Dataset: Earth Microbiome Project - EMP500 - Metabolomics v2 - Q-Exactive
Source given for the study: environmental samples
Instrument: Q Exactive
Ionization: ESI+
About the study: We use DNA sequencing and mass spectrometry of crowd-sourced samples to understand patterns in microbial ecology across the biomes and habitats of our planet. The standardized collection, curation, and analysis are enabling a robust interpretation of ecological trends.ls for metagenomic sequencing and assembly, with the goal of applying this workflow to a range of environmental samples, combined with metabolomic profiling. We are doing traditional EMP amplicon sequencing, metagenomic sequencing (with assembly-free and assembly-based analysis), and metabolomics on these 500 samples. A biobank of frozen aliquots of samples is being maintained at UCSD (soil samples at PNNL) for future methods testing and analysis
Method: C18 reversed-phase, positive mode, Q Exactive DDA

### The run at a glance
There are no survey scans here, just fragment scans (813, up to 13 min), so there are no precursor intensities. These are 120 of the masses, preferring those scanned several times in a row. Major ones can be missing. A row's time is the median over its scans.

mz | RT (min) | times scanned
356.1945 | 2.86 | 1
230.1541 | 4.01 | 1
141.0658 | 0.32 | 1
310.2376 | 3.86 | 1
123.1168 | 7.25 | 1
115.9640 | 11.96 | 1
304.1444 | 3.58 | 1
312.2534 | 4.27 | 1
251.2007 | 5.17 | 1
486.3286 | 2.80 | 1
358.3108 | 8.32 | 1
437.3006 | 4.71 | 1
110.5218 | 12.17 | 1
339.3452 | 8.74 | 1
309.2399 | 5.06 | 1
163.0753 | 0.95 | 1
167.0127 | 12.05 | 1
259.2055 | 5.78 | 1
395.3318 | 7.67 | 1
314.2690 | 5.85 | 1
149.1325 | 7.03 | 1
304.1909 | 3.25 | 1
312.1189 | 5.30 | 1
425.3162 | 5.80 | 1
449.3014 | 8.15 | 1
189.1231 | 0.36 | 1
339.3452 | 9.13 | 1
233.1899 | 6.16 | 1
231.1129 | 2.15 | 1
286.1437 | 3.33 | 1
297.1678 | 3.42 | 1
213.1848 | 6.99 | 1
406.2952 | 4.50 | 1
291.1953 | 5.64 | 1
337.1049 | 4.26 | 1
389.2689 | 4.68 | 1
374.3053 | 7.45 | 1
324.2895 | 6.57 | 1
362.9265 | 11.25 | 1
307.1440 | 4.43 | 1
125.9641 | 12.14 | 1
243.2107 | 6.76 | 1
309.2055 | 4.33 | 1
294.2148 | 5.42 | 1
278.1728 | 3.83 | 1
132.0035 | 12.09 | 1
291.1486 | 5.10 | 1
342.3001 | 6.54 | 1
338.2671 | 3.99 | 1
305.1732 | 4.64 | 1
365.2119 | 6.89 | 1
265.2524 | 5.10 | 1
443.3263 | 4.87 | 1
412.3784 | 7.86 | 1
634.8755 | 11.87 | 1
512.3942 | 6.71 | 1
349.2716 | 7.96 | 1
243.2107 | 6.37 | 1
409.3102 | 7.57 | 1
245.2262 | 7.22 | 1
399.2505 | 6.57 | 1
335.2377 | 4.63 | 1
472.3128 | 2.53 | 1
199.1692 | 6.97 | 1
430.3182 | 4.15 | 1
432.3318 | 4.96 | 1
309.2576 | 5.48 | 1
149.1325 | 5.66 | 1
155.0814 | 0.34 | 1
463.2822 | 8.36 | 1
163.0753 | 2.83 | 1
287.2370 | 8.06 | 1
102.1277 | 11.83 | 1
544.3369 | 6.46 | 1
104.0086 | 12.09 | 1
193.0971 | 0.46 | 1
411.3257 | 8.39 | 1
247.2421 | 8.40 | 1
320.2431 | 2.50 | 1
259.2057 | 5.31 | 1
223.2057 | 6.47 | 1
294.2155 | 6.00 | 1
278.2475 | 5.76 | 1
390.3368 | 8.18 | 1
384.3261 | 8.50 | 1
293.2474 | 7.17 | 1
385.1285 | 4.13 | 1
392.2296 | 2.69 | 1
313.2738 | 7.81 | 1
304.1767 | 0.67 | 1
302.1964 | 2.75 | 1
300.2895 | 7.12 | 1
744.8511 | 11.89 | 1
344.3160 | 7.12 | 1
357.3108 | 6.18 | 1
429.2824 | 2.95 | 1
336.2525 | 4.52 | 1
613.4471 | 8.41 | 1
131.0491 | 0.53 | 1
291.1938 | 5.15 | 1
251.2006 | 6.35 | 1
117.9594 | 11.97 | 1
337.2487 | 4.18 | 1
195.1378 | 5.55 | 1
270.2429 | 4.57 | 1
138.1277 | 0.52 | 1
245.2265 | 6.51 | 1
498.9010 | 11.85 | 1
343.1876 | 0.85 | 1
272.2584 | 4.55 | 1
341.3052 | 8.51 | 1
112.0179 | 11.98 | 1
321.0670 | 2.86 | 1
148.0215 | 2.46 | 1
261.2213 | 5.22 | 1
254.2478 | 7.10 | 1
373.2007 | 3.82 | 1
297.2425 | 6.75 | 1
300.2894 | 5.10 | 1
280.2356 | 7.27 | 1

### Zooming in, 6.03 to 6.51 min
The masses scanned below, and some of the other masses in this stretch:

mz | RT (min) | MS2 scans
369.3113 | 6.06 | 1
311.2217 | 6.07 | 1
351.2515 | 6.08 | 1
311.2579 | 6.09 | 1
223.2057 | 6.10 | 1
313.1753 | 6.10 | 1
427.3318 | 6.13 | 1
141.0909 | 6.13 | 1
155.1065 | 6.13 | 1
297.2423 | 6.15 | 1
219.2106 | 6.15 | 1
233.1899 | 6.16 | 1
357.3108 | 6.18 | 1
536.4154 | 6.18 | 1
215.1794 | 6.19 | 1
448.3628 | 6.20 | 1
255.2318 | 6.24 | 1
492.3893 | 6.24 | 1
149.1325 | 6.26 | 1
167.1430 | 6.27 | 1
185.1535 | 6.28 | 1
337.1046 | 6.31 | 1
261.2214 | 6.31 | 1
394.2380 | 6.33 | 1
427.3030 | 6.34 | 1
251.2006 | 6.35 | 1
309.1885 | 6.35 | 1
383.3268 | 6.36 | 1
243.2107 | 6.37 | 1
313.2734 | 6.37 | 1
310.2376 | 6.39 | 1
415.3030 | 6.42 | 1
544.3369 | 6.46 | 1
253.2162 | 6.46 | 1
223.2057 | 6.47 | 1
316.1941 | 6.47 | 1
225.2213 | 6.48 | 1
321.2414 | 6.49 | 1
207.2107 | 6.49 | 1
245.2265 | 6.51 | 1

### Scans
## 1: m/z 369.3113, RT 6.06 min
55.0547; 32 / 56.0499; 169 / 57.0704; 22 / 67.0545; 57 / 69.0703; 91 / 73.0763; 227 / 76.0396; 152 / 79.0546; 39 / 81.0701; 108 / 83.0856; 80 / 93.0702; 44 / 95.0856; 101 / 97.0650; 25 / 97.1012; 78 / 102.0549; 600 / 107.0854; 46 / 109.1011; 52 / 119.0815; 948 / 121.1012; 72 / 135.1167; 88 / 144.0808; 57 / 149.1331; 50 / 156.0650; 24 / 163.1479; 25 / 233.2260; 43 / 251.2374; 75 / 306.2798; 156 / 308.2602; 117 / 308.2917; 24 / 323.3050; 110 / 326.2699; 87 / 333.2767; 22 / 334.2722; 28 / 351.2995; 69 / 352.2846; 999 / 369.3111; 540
C21H41N2O3+; most likely C21H40N2O3 as [M+H]+. No structure assigned. Class: Carboxylic acids and derivatives.
Assigned peaks:
  369.3111 C21H41N2O3+ (precursor)
  352.2846 C21H38NO3+ (NH3 lost)
  326.2699 C19H36NO3+ (C2H5N lost)
  323.3050 C20H39N2O+ (CH2O2 lost)
  306.2798 C20H36NO+ (CH5NO2 lost)
  251.2374 C17H31O+
  233.2260 C17H29+
  149.1331 C11H17+
  144.0808 C10H10N+
  135.1167 C10H15+
  119.0815 C4H11N2O2+
  109.1011 C8H13+
  107.0854 C8H11+
  102.0549 C4H8NO2+
  97.1012 C7H13+
  95.0856 C7H11+
  93.0702 C7H9+
  83.0856 C6H11+
  81.0701 C6H9+
  76.0396 C2H6NO2+
  73.0763 C3H9N2+
  69.0703 C5H9+
  67.0545 C5H7+
  56.0499 C3H6N+
Structure candidates for C21H40N2O3 [M+H]+, most likely first:
  CCCCCCC=CCCCCCCCCC(=O)NC(CCN)C(=O)O (in silico) 12%
  none of these 88%

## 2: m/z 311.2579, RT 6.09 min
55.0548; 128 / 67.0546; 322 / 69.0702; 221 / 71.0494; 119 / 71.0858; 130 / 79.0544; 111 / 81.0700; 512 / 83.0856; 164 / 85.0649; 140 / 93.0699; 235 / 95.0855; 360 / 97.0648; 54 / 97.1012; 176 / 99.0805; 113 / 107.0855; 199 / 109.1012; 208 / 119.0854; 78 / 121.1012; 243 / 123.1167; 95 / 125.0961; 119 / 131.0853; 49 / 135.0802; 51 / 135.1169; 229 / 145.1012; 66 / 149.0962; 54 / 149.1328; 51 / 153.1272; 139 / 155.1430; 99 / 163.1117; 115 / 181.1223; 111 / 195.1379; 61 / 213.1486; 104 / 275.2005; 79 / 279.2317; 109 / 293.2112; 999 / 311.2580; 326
Ion formula C19H35O3+; adduct and structure open.
Assigned peaks:
  311.2580 C19H35O3+ (precursor)
  279.2317 C18H31O2+ (CH4O lost)
  213.1486 C12H21O3+ (C7H14 lost)
  195.1379 C12H19O2+
  181.1223 C11H17O2+
  163.1117 C11H15O+
  155.1430 C10H19O+
  153.1272 C10H17O+
  149.1328 C11H17+
  149.0962 C10H13O+
  145.1012 C11H13+
  135.1169 C10H15+
  135.0802 C9H11O+
  131.0853 C10H11+
  125.0961 C8H13O+
  123.1167 C9H15+
  119.0854 C9H11+
  109.1012 C8H13+
  107.0855 C8H11+
  99.0805 C6H11O+
  97.1012 C7H13+
  97.0648 C6H9O+
  95.0855 C7H11+
  93.0699 C7H9+
  85.0649 C5H9O+
  83.0856 C6H11+
  81.0700 C6H9+
  79.0544 C6H7+
  71.0858 C5H11+
  71.0494 C4H7O+
  69.0702 C5H9+
  67.0546 C5H7+
  55.0548 C4H7+

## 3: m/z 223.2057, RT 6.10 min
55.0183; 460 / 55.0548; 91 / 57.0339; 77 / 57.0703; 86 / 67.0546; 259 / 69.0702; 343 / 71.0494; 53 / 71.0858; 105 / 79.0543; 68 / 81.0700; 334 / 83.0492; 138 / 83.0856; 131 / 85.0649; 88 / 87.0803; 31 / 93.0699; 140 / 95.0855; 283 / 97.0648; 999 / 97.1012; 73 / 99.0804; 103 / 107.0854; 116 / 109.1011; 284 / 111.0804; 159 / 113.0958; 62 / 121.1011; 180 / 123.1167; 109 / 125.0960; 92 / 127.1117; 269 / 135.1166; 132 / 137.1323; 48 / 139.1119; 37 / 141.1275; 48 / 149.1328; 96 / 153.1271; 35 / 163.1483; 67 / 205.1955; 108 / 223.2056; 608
C15H27O+; most likely C15H26O as [M+H]+. No structure assigned.
Assigned peaks:
  223.2056 C15H27O+ (precursor)
  205.1955 C15H25+ (H2O lost)
  163.1483 C12H19+ (C3H8O lost)
  149.1328 C11H17+ (C4H10O lost)
  141.1275 C9H17O+ (C6H10 lost)
  137.1323 C10H17+ (C5H10O lost)
  135.1166 C10H15+ (C5H12O lost)
  127.1117 C8H15O+ (C7H12 lost)
  125.0960 C8H13O+ (C7H14 lost)
  123.1167 C9H15+
  113.0958 C7H13O+
  111.0804 C7H11O+
  109.1011 C8H13+
  107.0854 C8H11+
  99.0804 C6H11O+
  97.1012 C7H13+
  97.0648 C6H9O+
  95.0855 C7H11+
  93.0699 C7H9+
  85.0649 C5H9O+
  83.0856 C6H11+
  83.0492 C5H7O+
  81.0700 C6H9+
  79.0543 C6H7+
  71.0858 C5H11+
  71.0494 C4H7O+
  69.0702 C5H9+
  67.0546 C5H7+
  57.0703 C4H9+
  57.0339 C3H5O+
  55.0548 C4H7+
  55.0183 C3H3O+

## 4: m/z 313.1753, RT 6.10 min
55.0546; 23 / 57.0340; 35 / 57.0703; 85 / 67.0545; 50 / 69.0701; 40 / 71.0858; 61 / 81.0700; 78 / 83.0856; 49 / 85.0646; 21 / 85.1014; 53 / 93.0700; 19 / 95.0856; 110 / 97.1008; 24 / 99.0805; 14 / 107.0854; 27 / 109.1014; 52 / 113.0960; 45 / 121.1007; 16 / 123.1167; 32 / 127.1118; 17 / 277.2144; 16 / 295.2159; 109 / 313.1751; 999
Low-mass fragments fit 127.1118 C8H15O+, 123.1167 C9H15+, 113.0960 C7H13O+, 109.1014 C8H13+, 107.0854 C8H11+, 99.0805 C6H11O+, 97.1008 C7H13+, 95.0856 C7H11+, 93.0700 C7H9+, 85.1014 C6H13+, 85.0646 C5H9O+, 83.0856 C6H11+, 81.0700 C6H9+, 71.0858 C5H11+, 69.0701 C5H9+, 67.0545 C5H7+, 57.0703 C4H9+, 57.0340 C3H5O+, 55.0546 C4H7+.

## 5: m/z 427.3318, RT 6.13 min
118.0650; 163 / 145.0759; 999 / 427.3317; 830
Ion formula C27H43N2O2+; adduct and structure open.
Assigned peaks:
  427.3317 C27H43N2O2+ (precursor)
  145.0759 C9H9N2+
  118.0650 C8H8N+

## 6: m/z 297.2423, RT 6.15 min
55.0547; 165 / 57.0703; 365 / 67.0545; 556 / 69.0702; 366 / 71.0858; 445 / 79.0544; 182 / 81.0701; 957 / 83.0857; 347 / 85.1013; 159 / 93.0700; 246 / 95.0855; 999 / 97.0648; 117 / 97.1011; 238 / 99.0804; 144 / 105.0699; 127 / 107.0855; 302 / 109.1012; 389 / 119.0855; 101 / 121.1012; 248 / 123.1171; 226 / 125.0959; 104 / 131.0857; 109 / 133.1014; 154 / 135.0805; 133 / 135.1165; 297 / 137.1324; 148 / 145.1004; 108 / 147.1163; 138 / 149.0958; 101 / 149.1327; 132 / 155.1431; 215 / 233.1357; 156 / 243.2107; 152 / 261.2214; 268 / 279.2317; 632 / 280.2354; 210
Tentatively the lipid FA 18:1;O2 (C18H34O4, [M+H-H2O]+).
Assigned peaks:
  279.2317 C18H31O2+ (H2O lost)
  261.2214 C18H29O+ (2 H2O lost)
  243.2107 C18H27+ (3 H2O lost)
  155.1431 C10H19O+
  149.1327 C11H17+
  149.0958 C10H13O+
  147.1163 C11H15+
  145.1004 C11H13+
  137.1324 C10H17+
  135.1165 C10H15+
  135.0805 C9H11O+
  133.1014 C10H13+
  131.0857 C10H11+
  125.0959 C8H13O+
  123.1171 C9H15+
  119.0855 C9H11+
  109.1012 C8H13+
  107.0855 C8H11+
  105.0699 C8H9+
  99.0804 C6H11O+
  97.1011 C7H13+
  97.0648 C6H9O+
  95.0855 C7H11+
  93.0700 C7H9+
  85.1013 C6H13+
  83.0857 C6H11+
  81.0701 C6H9+
  79.0544 C6H7+
  71.0858 C5H11+
  69.0702 C5H9+
  67.0545 C5H7+
  57.0703 C4H9+
  55.0547 C4H7+

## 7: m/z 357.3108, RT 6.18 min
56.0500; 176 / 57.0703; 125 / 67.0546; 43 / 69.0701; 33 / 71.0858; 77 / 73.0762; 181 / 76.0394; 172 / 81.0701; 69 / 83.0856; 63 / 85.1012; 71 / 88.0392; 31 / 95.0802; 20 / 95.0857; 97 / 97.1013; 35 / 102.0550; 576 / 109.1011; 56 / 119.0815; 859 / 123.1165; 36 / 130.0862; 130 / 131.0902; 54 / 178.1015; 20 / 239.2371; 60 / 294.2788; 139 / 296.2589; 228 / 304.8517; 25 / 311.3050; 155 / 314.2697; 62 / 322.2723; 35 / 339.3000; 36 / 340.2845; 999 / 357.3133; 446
Ion formula C20H41N2O3+; adduct and structure open.
Assigned peaks:
  357.3133 C20H41N2O3+ (precursor)
  340.2845 C20H38NO3+ (NH3 lost)
  314.2697 C18H36NO3+ (C2H5N lost)
  311.3050 C19H39N2O+ (CH2O2 lost)
  296.2589 C18H34NO2+ (C2H7NO lost)
  294.2788 C19H36NO+ (CH5NO2 lost)
  239.2371 C16H31O+
  130.0862 C6H12NO2+
  119.0815 C4H11N2O2+
  109.1011 C8H13+
  102.0550 C4H8NO2+
  95.0857 C7H11+
  85.1012 C6H13+
  83.0856 C6H11+
  81.0701 C6H9+
  76.0394 C2H6NO2+
  73.0762 C3H9N2+
  71.0858 C5H11+
  67.0546 C5H7+
  57.0703 C4H9+
  56.0500 C3H6N+

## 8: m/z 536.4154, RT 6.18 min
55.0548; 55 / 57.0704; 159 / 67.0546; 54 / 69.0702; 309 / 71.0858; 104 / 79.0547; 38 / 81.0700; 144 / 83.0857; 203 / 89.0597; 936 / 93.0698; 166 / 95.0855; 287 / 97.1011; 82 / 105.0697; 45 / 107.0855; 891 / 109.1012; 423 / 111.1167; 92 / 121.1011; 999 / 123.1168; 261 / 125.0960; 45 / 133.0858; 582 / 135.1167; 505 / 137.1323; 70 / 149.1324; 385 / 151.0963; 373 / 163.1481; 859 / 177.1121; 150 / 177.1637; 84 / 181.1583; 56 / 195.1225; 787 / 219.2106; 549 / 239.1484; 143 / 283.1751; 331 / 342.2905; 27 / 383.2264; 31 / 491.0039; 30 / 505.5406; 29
C28H58NO8+; most likely C28H54O8 as [M+NH4]+. No structure assigned.
Assigned peaks:
  283.1751 C12H27O7+
  239.1484 C10H23O6+
  219.2106 C16H27+
  195.1225 C8H19O5+
  181.1583 C12H21O+
  177.1637 C13H21+
  163.1481 C12H19+
  151.0963 C6H15O4+
  149.1324 C11H17+
  137.1323 C10H17+
  135.1167 C10H15+
  125.0960 C8H13O+
  123.1168 C9H15+
  111.1167 C8H15+
  109.1012 C8H13+
  107.0855 C8H11+
  105.0697 C8H9+
  97.1011 C7H13+
  95.0855 C7H11+
  93.0698 C7H9+
  83.0857 C6H11+
  81.0700 C6H9+
  71.0858 C5H11+
  69.0702 C5H9+
  67.0546 C5H7+
  57.0704 C4H9+
  55.0548 C4H7+

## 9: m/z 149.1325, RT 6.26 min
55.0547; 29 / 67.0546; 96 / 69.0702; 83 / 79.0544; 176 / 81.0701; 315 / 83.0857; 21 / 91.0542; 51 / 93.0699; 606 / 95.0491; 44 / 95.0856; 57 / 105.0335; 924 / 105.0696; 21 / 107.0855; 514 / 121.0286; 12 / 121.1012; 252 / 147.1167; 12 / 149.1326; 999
Ion formula C11H17+; adduct and structure open. May be an in-source fragment.
Assigned peaks:
  149.1326 C11H17+ (precursor)
  107.0855 C8H11+ (C3H6 lost)
  95.0856 C7H11+ (C4H6 lost)
  93.0699 C7H9+ (C4H8 lost)
  91.0542 C7H7+ (C4H10 lost)
  81.0701 C6H9+ (C5H8 lost)
  79.0544 C6H7+ (C5H10 lost)
  69.0702 C5H9+ (C6H8 lost)
  67.0546 C5H7+ (C6H10 lost)

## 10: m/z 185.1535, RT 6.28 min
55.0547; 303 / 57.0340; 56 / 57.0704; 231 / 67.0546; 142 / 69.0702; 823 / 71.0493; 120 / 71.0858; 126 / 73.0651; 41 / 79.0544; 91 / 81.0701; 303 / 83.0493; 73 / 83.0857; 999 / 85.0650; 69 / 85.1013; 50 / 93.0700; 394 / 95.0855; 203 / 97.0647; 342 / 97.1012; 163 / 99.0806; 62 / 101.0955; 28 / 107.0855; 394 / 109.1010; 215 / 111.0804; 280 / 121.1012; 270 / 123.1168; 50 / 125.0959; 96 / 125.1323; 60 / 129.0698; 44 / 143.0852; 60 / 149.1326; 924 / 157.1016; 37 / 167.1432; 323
[M+H]+ of C11H20O2; probably delta-Undecalactone, CCCCCCC1CCCC(=O)O1 or a near isomer.
Assigned peaks:
  167.1432 C11H19O+ (H2O lost)
  149.1326 C11H17+ (2 H2O lost)
  125.1323 C9H17+ (C2H4O2 lost)
  125.0959 C8H13O+ (C3H8O lost)
  123.1168 C9H15+ (C2H6O2 lost)
  111.0804 C7H11O+ (C4H10O lost)
  109.1010 C8H13+ (C3H8O2 lost)
  107.0855 C8H11+
  99.0806 C6H11O+ (C5H10O lost)
  97.1012 C7H13+ (C4H8O2 lost)
  97.0647 C6H9O+ (C5H12O lost)
  95.0855 C7H11+ (C4H10O2 lost)
  93.0700 C7H9+
  85.1013 C6H13+
  85.0650 C5H9O+
  83.0857 C6H11+
  83.0493 C5H7O+
  81.0701 C6H9+
  79.0544 C6H7+
  73.0651 C4H9O+
  71.0858 C5H11+
  71.0493 C4H7O+
  69.0702 C5H9+
  67.0546 C5H7+
  57.0704 C4H9+
  57.0340 C3H5O+
  55.0547 C4H7+
Structure candidates, most likely first:
  delta-Undecalactone, CCCCCCC1CCCC(=O)O1 as [M+H]+ 16%
  11-hydroxyundecanoic acid, O=C(O)CCCCCCCCCCO as [M+H-H2O]+ 6%
  CCCCCCC1(C)CCC(=O)O1 as [M+H]+ 4%
  none of these 74%

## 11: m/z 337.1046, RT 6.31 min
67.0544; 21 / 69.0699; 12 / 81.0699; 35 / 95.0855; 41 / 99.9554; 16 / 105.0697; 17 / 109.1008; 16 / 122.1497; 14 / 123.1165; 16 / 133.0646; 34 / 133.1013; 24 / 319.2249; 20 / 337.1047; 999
C18H18NaO5+; most likely C18H18O5 as [M+Na]+. No structure assigned.
Assigned peaks:
  337.1047 C18H18NaO5+ (precursor)
  133.1013 C10H13+
  133.0646 C9H9O+
  109.1008 C8H13+
  105.0697 C8H9+
  95.0855 C7H11+
  81.0699 C6H9+
  69.0699 C5H9+
  67.0544 C5H7+

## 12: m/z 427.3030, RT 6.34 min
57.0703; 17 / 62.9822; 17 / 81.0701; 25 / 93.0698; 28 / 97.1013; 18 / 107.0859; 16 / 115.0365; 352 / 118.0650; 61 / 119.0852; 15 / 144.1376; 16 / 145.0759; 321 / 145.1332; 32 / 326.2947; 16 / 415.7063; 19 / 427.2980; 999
Low-mass fragments fit 145.1332 C7H17N2O+, 145.0759 C9H9N2+, 118.0650 C8H8N+, 97.1013 C7H13+, 93.0698 C7H9+, 81.0701 C6H9+. Formula candidates: C20H39N6O4+ 0.27.

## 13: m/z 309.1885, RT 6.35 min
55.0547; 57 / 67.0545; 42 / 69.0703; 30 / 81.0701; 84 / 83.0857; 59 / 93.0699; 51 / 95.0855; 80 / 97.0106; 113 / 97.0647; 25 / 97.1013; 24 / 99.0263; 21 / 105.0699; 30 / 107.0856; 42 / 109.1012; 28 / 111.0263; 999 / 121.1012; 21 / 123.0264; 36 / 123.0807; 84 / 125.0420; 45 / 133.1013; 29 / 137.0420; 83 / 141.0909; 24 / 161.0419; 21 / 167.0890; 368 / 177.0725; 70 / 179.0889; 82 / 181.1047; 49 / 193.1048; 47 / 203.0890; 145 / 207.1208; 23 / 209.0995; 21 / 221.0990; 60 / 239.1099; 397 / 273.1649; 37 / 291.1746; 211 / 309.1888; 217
Ion formula probably C18H29O2S+.
Assigned peaks:
  309.1888 C18H29O2S+ (precursor)
  239.1099 C13H19O2S+ (C5H10 lost)
  221.0990 C13H17OS+ (C5H12O lost)
  193.1048 C12H17S+
  181.1047 C11H17S+
  179.0889 C11H15S+
  177.0725 C11H13S+
  167.0890 C10H15S+
  137.0420 C8H9S+
  125.0420 C7H9S+
  123.0807 C8H11O+
  111.0263 C6H7S+
  107.0856 C8H11+
  97.0106 C5H5S+
  95.0855 C7H11+
  93.0699 C7H9+
  83.0857 C6H11+
  81.0701 C6H9+
  67.0545 C5H7+
  55.0547 C4H7+

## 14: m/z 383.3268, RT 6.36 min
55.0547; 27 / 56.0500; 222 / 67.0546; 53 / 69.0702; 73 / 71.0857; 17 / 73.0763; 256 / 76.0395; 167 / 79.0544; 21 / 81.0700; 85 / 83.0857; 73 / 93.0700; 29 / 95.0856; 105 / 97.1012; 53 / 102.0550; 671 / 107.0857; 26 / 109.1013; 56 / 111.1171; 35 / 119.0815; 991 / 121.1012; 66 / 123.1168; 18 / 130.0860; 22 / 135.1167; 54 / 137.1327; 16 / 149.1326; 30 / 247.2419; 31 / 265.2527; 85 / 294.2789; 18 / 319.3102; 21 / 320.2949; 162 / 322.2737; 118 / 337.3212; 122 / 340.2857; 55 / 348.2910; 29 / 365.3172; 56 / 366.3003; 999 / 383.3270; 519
Ion formula C22H43N2O3+; adduct and structure open.
Assigned peaks:
  383.3270 C22H43N2O3+ (precursor)
  366.3003 C22H40NO3+ (NH3 lost)
  365.3172 C22H41N2O2+ (H2O lost)
  340.2857 C20H38NO3+ (C2H5N lost)
  337.3212 C21H41N2O+ (CH2O2 lost)
  322.2737 C20H36NO2+ (C2H7NO lost)
  320.2949 C21H38NO+ (CH5NO2 lost)
  265.2527 C18H33O+
  135.1167 C10H15+
  119.0815 C4H11N2O2+
  109.1013 C8H13+
  102.0550 C4H8NO2+
  97.1012 C7H13+
  95.0856 C7H11+
  83.0857 C6H11+
  81.0700 C6H9+
  76.0395 C2H6NO2+
  73.0763 C3H9N2+
  69.0702 C5H9+
  67.0546 C5H7+
  56.0500 C3H6N+

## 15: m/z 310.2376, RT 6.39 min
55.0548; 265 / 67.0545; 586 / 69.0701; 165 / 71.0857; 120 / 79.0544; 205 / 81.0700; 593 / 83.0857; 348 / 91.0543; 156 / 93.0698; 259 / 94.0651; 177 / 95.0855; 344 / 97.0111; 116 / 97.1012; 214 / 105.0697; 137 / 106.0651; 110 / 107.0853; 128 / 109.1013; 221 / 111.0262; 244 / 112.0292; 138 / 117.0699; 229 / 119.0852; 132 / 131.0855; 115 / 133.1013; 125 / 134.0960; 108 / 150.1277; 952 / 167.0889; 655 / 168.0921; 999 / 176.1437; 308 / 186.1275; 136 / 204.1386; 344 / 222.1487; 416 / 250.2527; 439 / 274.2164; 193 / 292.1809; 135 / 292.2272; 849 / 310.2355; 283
Ion formula probably C18H32NO3+.
Assigned peaks:
  310.2355 C18H32NO3+ (precursor)
  292.2272 C18H30NO2+ (H2O lost)
  274.2164 C18H28NO+ (2 H2O lost)
  222.1487 C13H20NO2+ (C5H12O lost)
  176.1437 C12H18N+
  150.1277 C10H16N+
  134.0960 C9H12N+
  133.1013 C10H13+
  131.0855 C10H11+
  119.0852 C9H11+
  117.0699 C9H9+
  109.1013 C8H13+
  107.0853 C8H11+
  106.0651 C7H8N+
  105.0697 C8H9+
  97.1012 C7H13+
  95.0855 C7H11+
  94.0651 C6H8N+
  93.0698 C7H9+
  91.0543 C7H7+
  83.0857 C6H11+
  81.0700 C6H9+
  79.0544 C6H7+
  71.0857 C5H11+
  69.0701 C5H9+
  67.0545 C5H7+
  55.0548 C4H7+

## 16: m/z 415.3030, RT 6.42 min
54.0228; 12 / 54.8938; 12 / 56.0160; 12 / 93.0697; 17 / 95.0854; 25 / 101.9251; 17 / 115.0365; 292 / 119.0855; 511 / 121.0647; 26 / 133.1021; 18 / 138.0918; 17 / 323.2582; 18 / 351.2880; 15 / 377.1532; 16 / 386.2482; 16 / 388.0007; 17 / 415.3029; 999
Low-mass fragments fit 121.0647 C8H9O+, 119.0855 C9H11+. Formula candidates: C21H44NaO6+ 0.29.

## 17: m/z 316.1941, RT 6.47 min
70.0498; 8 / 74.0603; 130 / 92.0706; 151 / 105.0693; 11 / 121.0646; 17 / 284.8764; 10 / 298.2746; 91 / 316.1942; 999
Low-mass fragments fit 92.0706 C3H10NO2+, 74.0603 C3H8NO+.

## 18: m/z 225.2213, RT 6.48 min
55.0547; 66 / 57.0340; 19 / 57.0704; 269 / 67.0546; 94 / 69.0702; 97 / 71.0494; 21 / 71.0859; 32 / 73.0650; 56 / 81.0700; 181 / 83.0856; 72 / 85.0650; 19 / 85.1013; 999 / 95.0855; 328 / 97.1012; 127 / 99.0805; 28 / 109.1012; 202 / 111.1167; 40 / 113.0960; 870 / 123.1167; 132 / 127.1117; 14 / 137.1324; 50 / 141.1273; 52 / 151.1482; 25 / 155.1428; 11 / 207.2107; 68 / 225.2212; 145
Ion formula C15H29O+; adduct and structure open.
Assigned peaks:
  225.2212 C15H29O+ (precursor)
  207.2107 C15H27+ (H2O lost)
  141.1273 C9H17O+ (C6H12 lost)
  137.1324 C10H17+ (C5H12O lost)
  123.1167 C9H15+
  113.0960 C7H13O+
  109.1012 C8H13+
  97.1012 C7H13+
  95.0855 C7H11+
  85.1013 C6H13+
  83.0856 C6H11+
  81.0700 C6H9+
  73.0650 C4H9O+
  69.0702 C5H9+
  67.0546 C5H7+
  57.0704 C4H9+
  55.0547 C4H7+

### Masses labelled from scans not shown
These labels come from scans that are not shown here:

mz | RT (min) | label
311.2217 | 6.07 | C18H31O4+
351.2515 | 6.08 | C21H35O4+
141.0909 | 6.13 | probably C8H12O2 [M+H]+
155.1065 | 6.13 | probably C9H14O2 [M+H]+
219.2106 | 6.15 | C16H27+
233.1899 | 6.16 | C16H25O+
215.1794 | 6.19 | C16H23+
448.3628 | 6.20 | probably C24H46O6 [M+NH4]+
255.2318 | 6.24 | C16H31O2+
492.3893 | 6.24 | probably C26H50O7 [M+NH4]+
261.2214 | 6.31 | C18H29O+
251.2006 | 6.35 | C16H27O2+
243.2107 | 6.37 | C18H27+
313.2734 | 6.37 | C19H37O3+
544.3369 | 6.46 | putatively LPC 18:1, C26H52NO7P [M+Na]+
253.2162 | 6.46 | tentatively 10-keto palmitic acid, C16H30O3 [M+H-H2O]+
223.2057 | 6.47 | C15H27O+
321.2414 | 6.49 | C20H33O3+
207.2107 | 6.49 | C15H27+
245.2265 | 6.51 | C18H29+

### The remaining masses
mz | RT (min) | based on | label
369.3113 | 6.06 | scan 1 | probably C21H40N2O3 [M+H]+
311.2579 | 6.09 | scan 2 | C19H35O3+
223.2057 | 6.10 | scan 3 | probably C15H26O [M+H]+
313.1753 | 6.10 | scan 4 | unlabelled
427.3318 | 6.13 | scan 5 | C27H43N2O2+
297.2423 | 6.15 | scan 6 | tentatively FA 18:1;O2, C18H34O4 [M+H-H2O]+
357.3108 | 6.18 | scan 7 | C20H41N2O3+
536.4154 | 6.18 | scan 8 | probably C28H54O8 [M+NH4]+
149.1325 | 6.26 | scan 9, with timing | probably [M+H-2H2O]+ of the molecule that gives 185.1535 (likely delta-Undecalactone or an isomer)
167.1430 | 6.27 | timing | probably [M+H-H2O]+ of the molecule that gives 185.1535 (likely delta-Undecalactone or an isomer)
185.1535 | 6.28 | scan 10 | likely delta-Undecalactone or an isomer, C11H20O2 [M+H]+
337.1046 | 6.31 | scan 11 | probably C18H18O5 [M+Na]+
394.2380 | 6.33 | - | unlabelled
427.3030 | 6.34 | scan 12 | unlabelled
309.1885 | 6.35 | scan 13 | tentatively C18H29O2S+
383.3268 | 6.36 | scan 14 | C22H43N2O3+
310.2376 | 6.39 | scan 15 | tentatively C18H32NO3+
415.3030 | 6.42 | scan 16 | unlabelled
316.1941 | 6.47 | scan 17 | unlabelled
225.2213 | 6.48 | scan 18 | C15H29O+

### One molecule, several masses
- At 6.28 min, 3 masses probably come from one molecule, likely delta-Undecalactone or an isomer (C11H20O2): 185.1535 [M+H]+, 167.1430 [M+H-H2O]+ and 149.1325 [M+H-2H2O]+.